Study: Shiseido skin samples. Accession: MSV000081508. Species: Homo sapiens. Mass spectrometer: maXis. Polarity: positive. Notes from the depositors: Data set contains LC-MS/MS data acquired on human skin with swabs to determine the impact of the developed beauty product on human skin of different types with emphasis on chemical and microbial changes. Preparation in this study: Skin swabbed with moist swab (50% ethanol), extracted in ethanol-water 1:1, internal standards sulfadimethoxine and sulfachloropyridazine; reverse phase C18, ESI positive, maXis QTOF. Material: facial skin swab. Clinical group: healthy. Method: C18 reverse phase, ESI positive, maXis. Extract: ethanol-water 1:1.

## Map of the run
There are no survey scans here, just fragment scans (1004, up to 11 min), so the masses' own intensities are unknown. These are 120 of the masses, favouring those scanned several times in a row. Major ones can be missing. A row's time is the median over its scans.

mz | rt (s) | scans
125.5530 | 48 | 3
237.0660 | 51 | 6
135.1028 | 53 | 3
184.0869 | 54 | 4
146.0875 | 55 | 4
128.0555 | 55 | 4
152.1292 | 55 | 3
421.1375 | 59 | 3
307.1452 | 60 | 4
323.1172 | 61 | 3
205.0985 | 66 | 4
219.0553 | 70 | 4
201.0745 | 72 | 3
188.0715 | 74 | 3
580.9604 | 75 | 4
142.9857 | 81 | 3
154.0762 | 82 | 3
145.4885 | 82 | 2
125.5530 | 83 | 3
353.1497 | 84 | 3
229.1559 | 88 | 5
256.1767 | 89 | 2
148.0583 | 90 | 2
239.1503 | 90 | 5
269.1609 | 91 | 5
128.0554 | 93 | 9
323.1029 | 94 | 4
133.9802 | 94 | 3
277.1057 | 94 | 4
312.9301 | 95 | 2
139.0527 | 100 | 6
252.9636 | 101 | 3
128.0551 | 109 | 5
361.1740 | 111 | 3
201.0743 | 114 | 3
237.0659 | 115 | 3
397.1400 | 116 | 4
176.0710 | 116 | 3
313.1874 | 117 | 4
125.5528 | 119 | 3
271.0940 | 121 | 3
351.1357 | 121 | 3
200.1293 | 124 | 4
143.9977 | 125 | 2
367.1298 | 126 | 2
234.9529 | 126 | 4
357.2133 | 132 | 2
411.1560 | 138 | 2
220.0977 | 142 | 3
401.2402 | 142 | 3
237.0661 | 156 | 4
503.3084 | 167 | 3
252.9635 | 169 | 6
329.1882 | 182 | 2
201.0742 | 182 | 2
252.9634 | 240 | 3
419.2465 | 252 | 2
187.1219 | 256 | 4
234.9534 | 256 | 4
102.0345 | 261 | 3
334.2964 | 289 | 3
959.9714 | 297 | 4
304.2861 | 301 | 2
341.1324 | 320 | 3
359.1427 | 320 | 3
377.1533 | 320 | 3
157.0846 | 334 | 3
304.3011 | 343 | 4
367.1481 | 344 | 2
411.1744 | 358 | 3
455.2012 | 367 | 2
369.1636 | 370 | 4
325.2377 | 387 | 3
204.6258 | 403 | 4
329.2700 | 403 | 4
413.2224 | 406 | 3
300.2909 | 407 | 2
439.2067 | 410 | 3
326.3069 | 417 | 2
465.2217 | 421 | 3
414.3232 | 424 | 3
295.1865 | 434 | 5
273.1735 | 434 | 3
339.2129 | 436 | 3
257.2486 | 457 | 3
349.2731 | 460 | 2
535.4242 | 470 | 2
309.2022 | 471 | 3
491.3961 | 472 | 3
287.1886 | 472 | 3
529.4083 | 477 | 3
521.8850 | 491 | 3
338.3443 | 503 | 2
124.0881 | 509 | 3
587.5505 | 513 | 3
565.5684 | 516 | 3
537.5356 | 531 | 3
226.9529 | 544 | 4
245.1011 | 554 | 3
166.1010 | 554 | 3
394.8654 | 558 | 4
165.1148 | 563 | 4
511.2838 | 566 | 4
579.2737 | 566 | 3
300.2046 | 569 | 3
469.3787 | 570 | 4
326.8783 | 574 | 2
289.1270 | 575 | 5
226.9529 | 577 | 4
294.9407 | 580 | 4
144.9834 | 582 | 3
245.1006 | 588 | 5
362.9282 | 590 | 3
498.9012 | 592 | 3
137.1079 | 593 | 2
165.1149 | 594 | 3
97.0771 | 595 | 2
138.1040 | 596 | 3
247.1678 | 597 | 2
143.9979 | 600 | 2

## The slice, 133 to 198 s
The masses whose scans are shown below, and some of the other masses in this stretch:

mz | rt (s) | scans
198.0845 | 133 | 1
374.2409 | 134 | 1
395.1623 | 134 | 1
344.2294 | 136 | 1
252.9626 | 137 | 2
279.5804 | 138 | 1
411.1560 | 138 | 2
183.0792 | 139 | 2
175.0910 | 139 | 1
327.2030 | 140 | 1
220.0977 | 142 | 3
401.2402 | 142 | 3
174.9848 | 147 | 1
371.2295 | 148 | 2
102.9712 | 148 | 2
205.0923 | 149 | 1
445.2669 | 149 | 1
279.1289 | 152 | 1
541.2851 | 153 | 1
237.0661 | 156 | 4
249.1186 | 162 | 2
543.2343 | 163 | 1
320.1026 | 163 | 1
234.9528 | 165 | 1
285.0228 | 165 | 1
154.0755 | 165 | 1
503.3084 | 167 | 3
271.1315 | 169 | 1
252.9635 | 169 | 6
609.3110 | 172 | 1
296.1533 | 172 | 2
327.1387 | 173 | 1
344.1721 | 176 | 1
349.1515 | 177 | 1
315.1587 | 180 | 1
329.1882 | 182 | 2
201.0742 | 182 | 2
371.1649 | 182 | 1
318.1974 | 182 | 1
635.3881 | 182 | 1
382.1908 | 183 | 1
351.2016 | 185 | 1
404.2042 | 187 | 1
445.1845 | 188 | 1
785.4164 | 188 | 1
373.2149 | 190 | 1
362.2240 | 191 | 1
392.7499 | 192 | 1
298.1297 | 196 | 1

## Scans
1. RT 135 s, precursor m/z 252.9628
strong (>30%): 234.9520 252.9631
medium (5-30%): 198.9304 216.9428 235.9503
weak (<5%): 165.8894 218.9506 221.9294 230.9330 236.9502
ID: Likely inorganic or metal-containing ion. (p = 0.80)

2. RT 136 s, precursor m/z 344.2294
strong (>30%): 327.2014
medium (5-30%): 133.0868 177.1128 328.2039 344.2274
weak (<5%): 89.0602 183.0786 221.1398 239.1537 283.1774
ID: [M+NH4]+ of C14H30O8: heptaethylene glycol, OCCOCCOCCOCCOCCOCCOCCO. (p = 0.97). Class: Organooxygen compounds.
Chance of each structure for C14H30O8 [M+NH4]+:
  heptaethylene glycol, OCCOCCOCCOCCOCCOCCOCCO (0.97)
  other (0.03)
Peak assignments:
  89.0602 C4H9O2+
  133.0868 C6H13O3+
  177.1128 C8H17O4+
  327.2014 C14H31O8+ loss of NH3
  344.2274 precursor

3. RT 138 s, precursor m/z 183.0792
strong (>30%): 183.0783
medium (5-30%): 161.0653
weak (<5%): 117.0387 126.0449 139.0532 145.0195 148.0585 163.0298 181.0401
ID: Likely inorganic or metal-containing ion. A better scan would help confirm this. (p = 0.66)

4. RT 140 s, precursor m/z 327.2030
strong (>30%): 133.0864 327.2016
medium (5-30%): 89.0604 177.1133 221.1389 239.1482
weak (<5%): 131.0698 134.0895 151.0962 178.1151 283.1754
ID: Elutes with scan 2, and together they fit one molecule, C14H30O8, as [M+NH4]+ there and [M+H]+ here. [M+H]+ of C14H30O8: heptaethylene glycol, OCCOCCOCCOCCOCCOCCOCCO. (p = 0.96). Class: Organooxygen compounds.
Chance of each structure for C14H30O8 [M+H]+:
  heptaethylene glycol, OCCOCCOCCOCCOCCOCCOCCO (0.96)
  other (0.04)
Peak assignments:
  89.0604 C4H9O2+
  133.0864 C6H13O3+
  177.1133 C8H17O4+
  221.1389 C10H21O5+
  239.1482 C10H23O6+ loss of C4H8O2
  283.1754 C12H27O7+ loss of C2H4O
  327.2016 precursor

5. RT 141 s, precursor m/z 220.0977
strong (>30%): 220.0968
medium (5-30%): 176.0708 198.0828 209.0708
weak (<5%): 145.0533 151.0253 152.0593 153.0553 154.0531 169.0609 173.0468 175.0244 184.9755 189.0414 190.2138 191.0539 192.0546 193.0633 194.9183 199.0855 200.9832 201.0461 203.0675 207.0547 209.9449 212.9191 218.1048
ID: Ion formula probably C12H14NO3+. A better scan would help confirm this.

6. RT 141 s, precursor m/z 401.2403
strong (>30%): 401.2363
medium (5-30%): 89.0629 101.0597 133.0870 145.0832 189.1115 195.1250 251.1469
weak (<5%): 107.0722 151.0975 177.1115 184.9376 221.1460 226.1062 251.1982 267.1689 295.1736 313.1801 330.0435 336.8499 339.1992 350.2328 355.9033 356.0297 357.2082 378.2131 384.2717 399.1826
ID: Ion formula probably C17H37O10+. (p = 0.58).
Chance of each structure for C17H36O10 [M+H]+:
  OCCOCCOCCOCC(CO)(COCCO)COCCOCCO (0.21)
  COCC(CO)(CO)COCC(CO)(COC)COCC(CO)(CO)CO (0.07)
  COC(O)COCCOCCOCCOCCOCCOCCOCCO (0.05)
  OCCOCCOCC(COCCO)(COCCO)COCCOCCO (0.04)
  COCC(CO)(CO)COCC(CO)(CO)COCC(CO)(CO)COC (0.04)
  other (0.59)
Peak assignments:
  101.0597 C5H9O2+
  107.0722 C4H11O3+
  133.0870 C6H13O3+
  151.0975 C6H15O4+
  177.1115 C8H17O4+
  189.1115 C9H17O4+
  195.1250 C8H19O5+
  251.1469 C11H23O6+
  251.1982 C16H27O2+
  295.1736 C13H27O7+
  339.1992 C15H31O8+ loss of C2H6O2
  357.2082 C15H33O9+ loss of C2H4O
  401.2363 precursor

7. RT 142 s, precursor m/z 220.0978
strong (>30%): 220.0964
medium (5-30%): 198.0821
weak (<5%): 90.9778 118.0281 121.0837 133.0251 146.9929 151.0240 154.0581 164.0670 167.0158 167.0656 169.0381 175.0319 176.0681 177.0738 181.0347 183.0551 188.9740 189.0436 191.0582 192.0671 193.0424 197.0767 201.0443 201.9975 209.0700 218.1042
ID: Ion formula probably C12H14NO3+. A better scan would help confirm this.

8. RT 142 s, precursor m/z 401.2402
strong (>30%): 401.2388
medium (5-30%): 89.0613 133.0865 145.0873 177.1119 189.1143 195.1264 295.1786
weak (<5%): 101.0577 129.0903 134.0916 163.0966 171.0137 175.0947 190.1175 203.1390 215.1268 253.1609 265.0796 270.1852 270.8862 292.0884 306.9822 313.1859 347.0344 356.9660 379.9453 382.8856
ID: Ion formula probably C17H37O10+. (p = 0.58).
Chance of each structure for C17H36O10 [M+H]+:
  OCCOCCOCCOCC(CO)(COCCO)COCCOCCO (0.38)
  OCCOCCOCC(COCCO)(COCCO)COCCOCCO (0.10)
  COC(O)COCCOCCOCCOCCOCCOCCOCCO (0.05)
  other (0.47)
Peak assignments:
  89.0613 C4H9O2+
  129.0903 C7H13O2+
  133.0865 C6H13O3+
  145.0873 C7H13O3+
  163.0966 C7H15O4+
  175.0947 C8H15O4+
  177.1119 C8H17O4+
  189.1143 C9H17O4+
  215.1268 C11H19O4+
  295.1786 C13H27O7+
  313.1859 C13H29O8+ loss of C4H8O2
  401.2388 precursor

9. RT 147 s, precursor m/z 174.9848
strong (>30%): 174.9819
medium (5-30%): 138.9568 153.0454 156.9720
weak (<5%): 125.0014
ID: Likely inorganic or metal-containing ion. A better scan would help confirm this. (p = 0.78)

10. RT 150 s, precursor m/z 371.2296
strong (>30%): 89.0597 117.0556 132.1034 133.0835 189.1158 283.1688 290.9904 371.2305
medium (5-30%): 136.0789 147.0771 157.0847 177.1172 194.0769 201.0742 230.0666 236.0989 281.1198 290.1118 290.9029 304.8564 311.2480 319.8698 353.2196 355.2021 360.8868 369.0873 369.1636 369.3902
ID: Ion formula probably C16H35O9+. A better scan would help confirm this. Some main peaks are unassigned, so the spectrum may be mixed.

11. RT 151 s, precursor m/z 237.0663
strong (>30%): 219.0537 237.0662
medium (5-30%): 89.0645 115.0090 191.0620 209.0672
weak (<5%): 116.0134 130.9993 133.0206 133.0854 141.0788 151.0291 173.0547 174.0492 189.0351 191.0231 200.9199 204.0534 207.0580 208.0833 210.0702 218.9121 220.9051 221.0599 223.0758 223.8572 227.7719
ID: Ion formula probably C14H9N2O2+. A better scan would help confirm this. (p = 0.80).
Chance of each structure for C14H8N2O2 [M+H]+:
  Quinolactacide, O=C1c2c([nH]c3ccccc3c2=O)-c2cccn21 (0.10)
  other (0.90)
Peak assignments:
  191.0620 C13H7N2+ loss of CH2O2
  237.0662 precursor

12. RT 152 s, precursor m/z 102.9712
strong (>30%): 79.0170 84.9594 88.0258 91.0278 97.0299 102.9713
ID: Likely inorganic or metal-containing ion. A better scan would help confirm this. (p = 0.69)

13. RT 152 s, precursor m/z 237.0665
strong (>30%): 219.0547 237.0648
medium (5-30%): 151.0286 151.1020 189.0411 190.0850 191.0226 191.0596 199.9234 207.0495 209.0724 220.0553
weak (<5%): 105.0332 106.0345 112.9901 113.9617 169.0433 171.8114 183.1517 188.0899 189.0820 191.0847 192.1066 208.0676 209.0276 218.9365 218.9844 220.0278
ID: Ion C14H9N2O2+, likely [M+H]+ of C14H8N2O2; structure open. (p = 0.73).
Chance of each structure for C14H8N2O2 [M+H]+:
  Quinolactacide, O=C1c2c([nH]c3ccccc3c2=O)-c2cccn21 (0.14)
  other (0.86)
Peak assignments:
  105.0332 C7H5O+
  191.0596 C13H7N2+ loss of CH2O2
  209.0724 C13H9N2O+ loss of CO
  237.0648 precursor

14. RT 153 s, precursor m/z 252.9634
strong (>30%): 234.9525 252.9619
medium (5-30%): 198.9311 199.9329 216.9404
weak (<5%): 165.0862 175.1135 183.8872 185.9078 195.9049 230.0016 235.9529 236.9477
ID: Likely inorganic or metal-containing ion. (p = 0.80)

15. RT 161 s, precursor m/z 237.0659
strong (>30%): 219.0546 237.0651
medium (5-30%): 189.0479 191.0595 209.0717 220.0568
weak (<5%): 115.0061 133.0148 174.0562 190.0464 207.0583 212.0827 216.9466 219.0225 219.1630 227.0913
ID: The ion is C14H9N2O2+. A better scan would help confirm this. (p = 0.94).
Peak assignments:
  191.0595 C13H7N2+ loss of CH2O2
  209.0717 C13H9N2O+ loss of CO
  237.0651 precursor

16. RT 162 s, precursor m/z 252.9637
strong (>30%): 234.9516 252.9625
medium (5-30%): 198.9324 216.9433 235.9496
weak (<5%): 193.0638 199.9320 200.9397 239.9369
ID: Likely inorganic or metal-containing ion. (p = 0.80)

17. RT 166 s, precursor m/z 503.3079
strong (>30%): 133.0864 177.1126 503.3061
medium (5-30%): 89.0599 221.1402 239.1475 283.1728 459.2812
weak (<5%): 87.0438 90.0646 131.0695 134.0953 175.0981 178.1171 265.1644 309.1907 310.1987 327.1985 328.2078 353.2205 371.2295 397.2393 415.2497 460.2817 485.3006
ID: C22H46O12, [M+H]+: undecaethylene glycol or an isomer (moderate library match). C(CO)OCCOCCOCCOCCOCCOCCOCCOCCOCCOCCO.
Peak assignments:
  87.0438 C4H7O2+
  89.0599 C4H9O2+
  131.0695 C6H11O3+
  133.0864 C6H13O3+
  175.0981 C8H15O4+
  177.1126 C8H17O4+
  221.1402 C10H21O5+
  239.1475 C10H23O6+
  265.1644 C12H25O6+
  283.1728 C12H27O7+
  327.1985 C14H31O8+
  459.2812 C20H43O11+ loss of C2H4O
  503.3061 precursor

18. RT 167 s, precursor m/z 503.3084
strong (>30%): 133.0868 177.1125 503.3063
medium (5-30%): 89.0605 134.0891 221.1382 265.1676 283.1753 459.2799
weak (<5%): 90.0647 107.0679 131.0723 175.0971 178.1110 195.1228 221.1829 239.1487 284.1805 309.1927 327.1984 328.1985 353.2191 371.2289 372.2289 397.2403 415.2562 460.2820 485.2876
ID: [M+H]+ of C22H46O12. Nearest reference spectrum undecaethylene glycol, OCCOCCOCCOCCOCCOCCOCCOCCOCCOCCOCCO; the fit is partial, so an isomer is as likely.
Peak assignments:
  89.0605 C4H9O2+
  131.0723 C6H11O3+
  133.0868 C6H13O3+
  175.0971 C8H15O4+
  177.1125 C8H17O4+
  221.1382 C10H21O5+
  239.1487 C10H23O6+
  265.1676 C12H25O6+
  283.1753 C12H27O7+
  327.1984 C14H31O8+
  503.3063 precursor

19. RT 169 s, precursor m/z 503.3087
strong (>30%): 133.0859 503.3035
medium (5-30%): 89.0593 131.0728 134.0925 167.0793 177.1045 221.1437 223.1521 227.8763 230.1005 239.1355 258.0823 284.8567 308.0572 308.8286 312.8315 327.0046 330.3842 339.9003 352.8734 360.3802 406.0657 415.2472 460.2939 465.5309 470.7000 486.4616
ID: The ion is C22H47O12+. A better scan would help confirm this.

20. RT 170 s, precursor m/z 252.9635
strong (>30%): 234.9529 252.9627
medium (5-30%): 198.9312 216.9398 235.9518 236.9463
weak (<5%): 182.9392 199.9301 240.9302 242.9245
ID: Likely inorganic or metal-containing ion. (p = 0.80)

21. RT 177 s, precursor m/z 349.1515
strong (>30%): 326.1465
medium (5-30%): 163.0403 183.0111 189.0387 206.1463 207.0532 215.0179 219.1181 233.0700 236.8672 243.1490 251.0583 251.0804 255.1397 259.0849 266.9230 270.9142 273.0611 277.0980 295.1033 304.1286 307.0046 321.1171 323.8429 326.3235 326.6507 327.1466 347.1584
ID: Losses from the precursor: CH3NO to 304.1286. No confident formula. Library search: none.

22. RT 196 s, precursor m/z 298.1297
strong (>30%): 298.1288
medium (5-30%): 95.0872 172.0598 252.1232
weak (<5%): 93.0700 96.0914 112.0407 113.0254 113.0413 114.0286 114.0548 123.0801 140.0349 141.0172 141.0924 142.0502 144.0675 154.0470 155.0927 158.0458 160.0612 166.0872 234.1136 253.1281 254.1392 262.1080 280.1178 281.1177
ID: Ion formula probably C14H20NO6+. (p = 0.79).
Peak assignments:
  93.0700 C7H9+
  95.0872 C7H11+
  112.0407 C5H6NO2+
  123.0801 C8H11O+
  140.0349 C6H6NO3+
  141.0172 C6H5O4+
  158.0458 C6H8NO4+
  160.0612 C6H10NO4+
  166.0872 C9H12NO2+
  172.0598 C7H10NO4+
  234.1136 C13H16NO3+ loss of CH2O2 + H2O
  252.1232 C13H18NO4+ loss of CH2O2
  254.1392 C13H20NO4+ loss of CO2
  280.1178 C14H18NO5+ loss of H2O
  298.1288 precursor

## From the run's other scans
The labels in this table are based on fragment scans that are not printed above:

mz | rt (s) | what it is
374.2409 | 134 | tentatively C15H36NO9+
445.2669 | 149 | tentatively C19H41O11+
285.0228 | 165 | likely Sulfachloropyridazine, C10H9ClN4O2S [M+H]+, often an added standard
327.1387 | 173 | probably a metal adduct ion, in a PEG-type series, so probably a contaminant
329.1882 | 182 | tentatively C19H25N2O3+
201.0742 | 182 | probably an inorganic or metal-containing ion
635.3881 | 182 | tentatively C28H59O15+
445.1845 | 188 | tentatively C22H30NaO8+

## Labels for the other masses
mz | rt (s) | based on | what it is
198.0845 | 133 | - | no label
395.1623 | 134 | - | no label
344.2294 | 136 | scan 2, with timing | probably [M+NH4]+ of the molecule that gives 327.2030 (heptaethylene glycol), usually a lab contaminant
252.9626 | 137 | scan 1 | probably an inorganic or metal-containing ion
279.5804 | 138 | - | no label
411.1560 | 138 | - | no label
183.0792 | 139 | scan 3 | probably an inorganic or metal-containing ion
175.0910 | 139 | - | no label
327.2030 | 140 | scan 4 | heptaethylene glycol, C14H30O8 [M+H]+, usually a lab contaminant
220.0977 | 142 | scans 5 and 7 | tentatively C12H14NO3+
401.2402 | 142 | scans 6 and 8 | tentatively C17H37O10+
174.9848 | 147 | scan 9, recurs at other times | probably an inorganic or metal-containing ion (perhaps background, or a peak's tail)
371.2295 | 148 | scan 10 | tentatively C16H35O9+ (the spectrum may be mixed)
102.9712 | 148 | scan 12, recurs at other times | probably an inorganic or metal-containing ion (perhaps background, or a peak's tail)
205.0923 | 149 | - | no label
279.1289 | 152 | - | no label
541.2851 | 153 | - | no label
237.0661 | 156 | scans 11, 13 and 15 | probably C14H8N2O2 [M+H]+
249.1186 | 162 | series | probably a PEG-type polymer or detergent, in a series with steps of C2H4O
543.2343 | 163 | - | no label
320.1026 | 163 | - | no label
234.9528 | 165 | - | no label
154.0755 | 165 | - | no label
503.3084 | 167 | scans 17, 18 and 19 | tentatively undecaethylene glycol or an isomer, C22H46O12 [M+H]+, usually a lab contaminant
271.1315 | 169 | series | probably a PEG-type polymer or detergent, in a series with steps of C2H4O
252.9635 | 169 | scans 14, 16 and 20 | probably an inorganic or metal-containing ion
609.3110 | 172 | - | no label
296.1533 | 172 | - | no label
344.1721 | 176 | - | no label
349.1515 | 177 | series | probably a PEG-type polymer or detergent, in a series with steps of C2H4O
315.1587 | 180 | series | probably a PEG-type polymer or detergent, in a series with steps of C2H4O
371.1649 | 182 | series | probably a PEG-type polymer or detergent, in a series with steps of C2H4O
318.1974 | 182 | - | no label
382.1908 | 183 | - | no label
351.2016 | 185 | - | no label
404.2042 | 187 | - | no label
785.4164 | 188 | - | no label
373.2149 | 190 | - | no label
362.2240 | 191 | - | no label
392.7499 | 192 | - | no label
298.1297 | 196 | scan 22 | tentatively C14H20NO6+

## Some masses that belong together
- At 140 s, 2 masses probably come from one molecule, heptaethylene glycol (C14H30O8), usually a lab contaminant: 327.2030 [M+H]+ and 344.2294 [M+NH4]+.